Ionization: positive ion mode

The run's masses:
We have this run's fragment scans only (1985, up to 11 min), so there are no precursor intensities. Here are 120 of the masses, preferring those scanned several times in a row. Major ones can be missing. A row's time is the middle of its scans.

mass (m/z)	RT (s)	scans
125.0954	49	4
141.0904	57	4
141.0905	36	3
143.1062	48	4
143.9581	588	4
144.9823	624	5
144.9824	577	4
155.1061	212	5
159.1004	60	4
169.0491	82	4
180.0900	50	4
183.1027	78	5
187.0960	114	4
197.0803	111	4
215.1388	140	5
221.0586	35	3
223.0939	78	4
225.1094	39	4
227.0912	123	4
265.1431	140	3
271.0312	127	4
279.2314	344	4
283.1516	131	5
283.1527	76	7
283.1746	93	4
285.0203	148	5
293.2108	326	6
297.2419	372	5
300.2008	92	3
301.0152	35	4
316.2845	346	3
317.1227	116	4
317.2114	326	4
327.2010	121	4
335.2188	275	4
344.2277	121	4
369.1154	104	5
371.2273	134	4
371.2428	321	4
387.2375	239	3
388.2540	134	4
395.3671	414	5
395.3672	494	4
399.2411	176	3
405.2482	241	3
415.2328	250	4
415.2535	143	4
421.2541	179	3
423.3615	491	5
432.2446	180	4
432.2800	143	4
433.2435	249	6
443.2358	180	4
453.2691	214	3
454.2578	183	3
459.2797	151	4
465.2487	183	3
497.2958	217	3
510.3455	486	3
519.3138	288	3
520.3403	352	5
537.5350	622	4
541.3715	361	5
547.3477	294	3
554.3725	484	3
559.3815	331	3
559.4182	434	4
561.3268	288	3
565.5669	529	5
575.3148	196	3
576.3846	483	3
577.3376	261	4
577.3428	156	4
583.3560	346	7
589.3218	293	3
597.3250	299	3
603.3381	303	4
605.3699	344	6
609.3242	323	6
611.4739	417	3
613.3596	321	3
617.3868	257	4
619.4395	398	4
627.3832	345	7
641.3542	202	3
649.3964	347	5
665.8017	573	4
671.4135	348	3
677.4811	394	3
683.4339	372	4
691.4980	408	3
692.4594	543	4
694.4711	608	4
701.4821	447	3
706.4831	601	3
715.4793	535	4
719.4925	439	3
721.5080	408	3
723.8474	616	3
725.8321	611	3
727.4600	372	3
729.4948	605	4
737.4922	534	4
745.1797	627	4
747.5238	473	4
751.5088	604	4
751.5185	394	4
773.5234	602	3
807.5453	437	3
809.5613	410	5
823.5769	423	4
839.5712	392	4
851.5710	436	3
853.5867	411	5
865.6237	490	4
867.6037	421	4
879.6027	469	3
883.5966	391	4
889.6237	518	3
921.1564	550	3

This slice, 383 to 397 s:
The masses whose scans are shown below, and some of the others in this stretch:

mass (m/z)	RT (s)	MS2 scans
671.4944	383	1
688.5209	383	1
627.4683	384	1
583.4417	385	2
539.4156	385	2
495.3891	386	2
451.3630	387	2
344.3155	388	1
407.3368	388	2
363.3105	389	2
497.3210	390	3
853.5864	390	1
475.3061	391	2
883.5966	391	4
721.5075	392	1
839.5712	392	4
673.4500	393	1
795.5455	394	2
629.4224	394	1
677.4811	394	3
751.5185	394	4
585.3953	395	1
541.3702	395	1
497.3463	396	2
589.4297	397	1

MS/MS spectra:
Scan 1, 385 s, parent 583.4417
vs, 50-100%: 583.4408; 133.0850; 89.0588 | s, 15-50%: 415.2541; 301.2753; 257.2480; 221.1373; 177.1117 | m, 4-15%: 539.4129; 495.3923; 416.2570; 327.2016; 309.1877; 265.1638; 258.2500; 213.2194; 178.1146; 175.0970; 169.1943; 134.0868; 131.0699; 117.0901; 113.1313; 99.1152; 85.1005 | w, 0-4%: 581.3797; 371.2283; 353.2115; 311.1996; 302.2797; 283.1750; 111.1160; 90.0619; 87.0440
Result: Tentatively Polidocanol, CCCCCCCCCCCCOCCOCCOCCOCCOCCOCCOCCOCCOCCO or a related isomer (C30H62O10, [M+H]+). Estimated probability 0.58. Class: Organooxygen compounds.
Annotated peaks:
  85.1005: C6H13+
  87.0440: C4H7O2+
  89.0588: C4H9O2+
  111.1160: C8H15+
  113.1313: C8H17+
  117.0901: C6H13O2+
  131.0699: C6H11O3+
  133.0850: C6H13O3+
  169.1943: C12H25+
  177.1117: C8H17O4+
  213.2194: C14H29O+
  221.1373: C10H21O5+
  265.1638: C12H25O6+
  283.1750: C12H27O7+
  311.1996: C21H27O2+
  539.4129: C28H59O9+
  583.4408: C30H63O10+ (precursor)

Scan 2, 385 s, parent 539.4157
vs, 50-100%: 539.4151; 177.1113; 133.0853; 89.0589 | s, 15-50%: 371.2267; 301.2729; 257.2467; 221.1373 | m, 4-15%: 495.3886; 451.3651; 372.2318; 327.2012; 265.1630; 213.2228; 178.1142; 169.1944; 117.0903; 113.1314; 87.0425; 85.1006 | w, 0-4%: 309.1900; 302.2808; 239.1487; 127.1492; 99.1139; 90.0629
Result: Tentatively Octaethylene glycol monododecyl ether, CCCCCCCCCCCCOCCOCCOCCOCCOCCOCCOCCOCCO or a related isomer (C28H58O9, [M+H]+). Estimated probability 0.51. Class: Organooxygen compounds.
Annotated peaks:
  85.1006: C6H13+
  89.0589: C4H9O2+
  113.1314: C8H17+
  117.0903: C6H13O2+
  133.0853: C6H13O3+
  169.1944: C12H25+
  177.1113: C8H17O4+
  221.1373: C10H21O5+
  239.1487: C10H23O6+
  257.2467: C16H33O2+
  265.1630: C12H25O6+
  301.2729: C18H37O3+
  309.1900: C14H29O7+
  327.2012: C14H31O8+
  371.2267: C16H35O9+
  495.3886: C26H55O8+
  539.4151: C28H59O9+ (precursor)

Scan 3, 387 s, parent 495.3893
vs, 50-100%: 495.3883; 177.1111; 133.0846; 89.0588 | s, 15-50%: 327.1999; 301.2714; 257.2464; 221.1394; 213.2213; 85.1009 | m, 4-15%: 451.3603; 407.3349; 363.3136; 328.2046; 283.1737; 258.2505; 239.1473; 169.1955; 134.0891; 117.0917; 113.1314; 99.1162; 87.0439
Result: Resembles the [M+H]+ spectrum of Laureth-5 (CCCCCCCCCCCCOCCOCCOCCOCCOCCO, m/z 407.3367); the precursor differs by +C4H8O2. 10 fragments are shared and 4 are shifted. Ion C26H55O8+, neutral C26H54O8. The formula is firmer than the structure.
Annotated peaks:
  85.1009: C6H13+
  89.0588: C4H9O2+
  99.1162: C7H15+
  113.1314: C8H17+
  133.0846: C6H13O3+
  177.1111: C8H17O4+
  239.1473: C10H23O6+
  257.2464: C16H33O2+
  283.1737: C12H27O7+
  327.1999: C14H31O8+
  407.3349: C22H47O6+
  495.3883: C26H55O8+ (precursor)

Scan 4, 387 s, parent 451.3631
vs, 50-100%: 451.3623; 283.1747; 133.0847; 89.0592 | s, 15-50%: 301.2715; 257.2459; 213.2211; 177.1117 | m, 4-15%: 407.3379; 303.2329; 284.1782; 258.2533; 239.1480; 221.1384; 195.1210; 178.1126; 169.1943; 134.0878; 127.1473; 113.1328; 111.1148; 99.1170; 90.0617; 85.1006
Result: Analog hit: Laureth-5 | CCCCCCCCCCCCOCCOCCOCCOCCOCCO | [M+H]+ | delta +44.0262 | +C2H4O. (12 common, 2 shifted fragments) That gives C24H50O7 ([M+H]+). Treat the relationship as a lead only.
Annotated peaks:
  85.1006: C6H13+
  99.1170: C7H15+
  113.1328: C8H17+
  127.1473: C9H19+
  169.1943: C12H25+
  195.1210: C8H19O5+
  213.2211: C14H29O+
  239.1480: C10H23O6+
  283.1747: C12H27O7+
  451.3623: C24H51O7+ (precursor)

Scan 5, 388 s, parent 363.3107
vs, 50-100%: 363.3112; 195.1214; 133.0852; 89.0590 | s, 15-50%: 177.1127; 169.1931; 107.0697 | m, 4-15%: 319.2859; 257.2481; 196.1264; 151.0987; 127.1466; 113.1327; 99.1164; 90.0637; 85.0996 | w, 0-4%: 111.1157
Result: Best formula C20H42O5 as [M+H]+; not identified further.
Annotated peaks:
  99.1164: C7H15+
  107.0697: C4H11O3+
  111.1157: C8H15+
  113.1327: C8H17+
  127.1466: C9H19+
  195.1214: C8H19O5+
  363.3112: C20H43O5+ (precursor)

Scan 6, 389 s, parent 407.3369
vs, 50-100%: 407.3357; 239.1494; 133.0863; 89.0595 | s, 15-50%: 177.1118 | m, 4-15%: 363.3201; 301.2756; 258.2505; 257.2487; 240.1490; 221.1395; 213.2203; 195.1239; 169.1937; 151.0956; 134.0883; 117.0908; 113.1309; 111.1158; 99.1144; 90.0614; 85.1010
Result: Tentatively Laureth-5, CCCCCCCCCCCCOCCOCCOCCOCCOCCO or a related isomer (C22H46O6, [M+H]+). This scan alone may not settle the call. Estimated probability 0.60.
Annotated peaks:
  85.1010: C6H13+
  111.1158: C8H15+
  117.0908: C6H13O2+
  151.0956: C6H15O4+
  169.1937: C12H25+
  213.2203: C14H29O+
  407.3357: C22H47O6+ (precursor)
Possible structures for C22H46O6 [M+H]+ (probability):
  0.36 Laureth-5, CCCCCCCCCCCCOCCOCCOCCOCCOCCO
  0.05 CCCCCCCCCC(C)COCCOCCOCCOCCOCCO
  0.04 CCCCCCCCC(C)CCOCCOCCOCCOCCOCCO
  0.04 CCCCCCCC(C)CCCOCCOCCOCCOCCOCCO
  0.04 CCCCCCCCCCC(C)OCCOCCOCCOCCOCCO
  0.47 other

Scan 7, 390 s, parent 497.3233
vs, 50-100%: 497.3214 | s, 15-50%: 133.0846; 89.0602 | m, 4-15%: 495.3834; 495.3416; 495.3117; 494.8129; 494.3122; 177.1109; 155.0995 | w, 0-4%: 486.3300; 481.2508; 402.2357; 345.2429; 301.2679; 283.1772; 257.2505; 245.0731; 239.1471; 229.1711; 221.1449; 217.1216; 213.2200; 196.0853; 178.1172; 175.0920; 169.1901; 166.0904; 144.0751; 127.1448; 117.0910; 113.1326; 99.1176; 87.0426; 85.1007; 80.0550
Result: Low-mass fragments fit 117.0910 C6H13O2+, 113.1326 C8H17+, 85.1007 C6H13+.

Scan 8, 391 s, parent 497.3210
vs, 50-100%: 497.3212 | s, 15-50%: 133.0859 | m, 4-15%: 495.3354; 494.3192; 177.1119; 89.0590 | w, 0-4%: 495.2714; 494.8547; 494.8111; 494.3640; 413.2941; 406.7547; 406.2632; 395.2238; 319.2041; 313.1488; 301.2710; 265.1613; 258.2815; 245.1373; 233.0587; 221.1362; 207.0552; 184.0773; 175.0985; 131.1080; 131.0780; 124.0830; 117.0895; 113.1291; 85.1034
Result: Low-mass fragments fit 133.0859 C6H13O3+, 89.0590 C4H9O2+. Often a marker: 133.0859 (polyethylene glycol unit), 89.0590 (polyethylene glycol unit); isomers are possible.

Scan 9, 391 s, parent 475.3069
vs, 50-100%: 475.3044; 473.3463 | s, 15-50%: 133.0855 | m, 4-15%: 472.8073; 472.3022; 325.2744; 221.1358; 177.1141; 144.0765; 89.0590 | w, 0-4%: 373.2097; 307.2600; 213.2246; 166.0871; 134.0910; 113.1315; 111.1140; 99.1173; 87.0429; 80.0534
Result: Low-mass fragments fit 133.0855 C6H13O3+, 89.0590 C4H9O2+. Often a marker: 133.0855 (polyethylene glycol unit), 89.0590 (polyethylene glycol unit); isomers are possible.

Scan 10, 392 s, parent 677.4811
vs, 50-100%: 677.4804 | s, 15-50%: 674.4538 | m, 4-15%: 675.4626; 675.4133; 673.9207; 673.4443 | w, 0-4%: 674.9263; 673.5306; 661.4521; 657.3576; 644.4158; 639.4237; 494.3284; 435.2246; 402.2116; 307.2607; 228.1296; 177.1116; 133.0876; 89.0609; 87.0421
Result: Ion formula probably C34H70NaO11+. This ion alone may not settle the call.

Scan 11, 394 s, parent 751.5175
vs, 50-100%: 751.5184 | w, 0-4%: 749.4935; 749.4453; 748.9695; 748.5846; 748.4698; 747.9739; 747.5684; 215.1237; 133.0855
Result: Ion formula probably C37H76NaO13+. This ion alone may not settle the call.

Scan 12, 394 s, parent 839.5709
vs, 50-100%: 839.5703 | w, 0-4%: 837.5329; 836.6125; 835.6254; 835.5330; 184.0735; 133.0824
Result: Ion formula probably C41H84NaO15+. This ion alone may not settle the call.

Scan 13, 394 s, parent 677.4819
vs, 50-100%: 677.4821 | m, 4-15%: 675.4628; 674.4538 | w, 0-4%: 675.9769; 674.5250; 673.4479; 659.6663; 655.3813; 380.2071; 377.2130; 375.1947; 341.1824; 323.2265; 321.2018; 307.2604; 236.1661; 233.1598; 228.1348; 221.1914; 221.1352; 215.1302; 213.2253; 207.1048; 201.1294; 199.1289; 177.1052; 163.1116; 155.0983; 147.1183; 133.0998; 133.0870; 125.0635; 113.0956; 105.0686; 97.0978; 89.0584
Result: Low-mass fragments fit 163.1116 C11H15O+, 113.0956 C7H13O+.

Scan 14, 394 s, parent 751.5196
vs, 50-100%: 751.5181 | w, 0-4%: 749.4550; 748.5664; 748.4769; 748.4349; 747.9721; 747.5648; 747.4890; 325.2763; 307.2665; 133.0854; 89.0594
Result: Ion formula probably C37H76NaO13+. This ion alone may not settle the call.

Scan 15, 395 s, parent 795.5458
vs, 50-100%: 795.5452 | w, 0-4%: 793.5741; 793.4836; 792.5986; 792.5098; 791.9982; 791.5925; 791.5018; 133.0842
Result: Ion formula probably C39H80NaO14+. This ion alone may not settle the call.

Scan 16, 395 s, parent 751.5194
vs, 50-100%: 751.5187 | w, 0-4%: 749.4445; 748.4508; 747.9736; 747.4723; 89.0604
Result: Ion formula probably C37H76NaO13+. This ion alone may not settle the call.

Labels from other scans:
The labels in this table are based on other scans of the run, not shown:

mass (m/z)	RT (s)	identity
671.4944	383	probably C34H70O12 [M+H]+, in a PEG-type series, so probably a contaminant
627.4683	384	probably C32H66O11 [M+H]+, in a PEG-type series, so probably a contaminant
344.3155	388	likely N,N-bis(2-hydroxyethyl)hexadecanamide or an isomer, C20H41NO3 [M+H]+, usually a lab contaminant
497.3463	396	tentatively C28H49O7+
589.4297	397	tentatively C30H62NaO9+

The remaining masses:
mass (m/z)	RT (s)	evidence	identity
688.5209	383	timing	probably [M+NH4]+ of the molecule that gives 671.4944 (C34H70O12), in a PEG-type series, so probably a contaminant
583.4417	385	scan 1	tentatively Polidocanol or an isomer, C30H62O10 [M+H]+, usually a lab contaminant
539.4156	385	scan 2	tentatively Octaethylene glycol monododecyl ether or an isomer, C28H58O9 [M+H]+, usually a lab contaminant
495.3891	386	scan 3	probably C26H54O8 [M+H]+, in a PEG-type series, so probably a contaminant
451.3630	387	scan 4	probably C24H50O7 [M+H]+, in a PEG-type series, so probably a contaminant
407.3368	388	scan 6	tentatively Laureth-5 or an isomer, C22H46O6 [M+H]+, usually a lab contaminant
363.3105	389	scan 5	probably C20H42O5 [M+H]+, in a PEG-type series, so probably a contaminant
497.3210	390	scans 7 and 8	unknown
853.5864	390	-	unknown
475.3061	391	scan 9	unknown
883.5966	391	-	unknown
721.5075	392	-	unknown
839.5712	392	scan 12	tentatively C41H84NaO15+
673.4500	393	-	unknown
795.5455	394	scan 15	tentatively C39H80NaO14+
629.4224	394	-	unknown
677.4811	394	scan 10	tentatively C34H70NaO11+
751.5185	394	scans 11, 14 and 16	tentatively C37H76NaO13+
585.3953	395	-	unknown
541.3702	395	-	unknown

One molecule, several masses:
- At 383 s, 2 masses probably come from one molecule, C34H70O12, in a PEG-type series, so probably a contaminant: 671.4944 [M+H]+ and 688.5209 [M+NH4]+.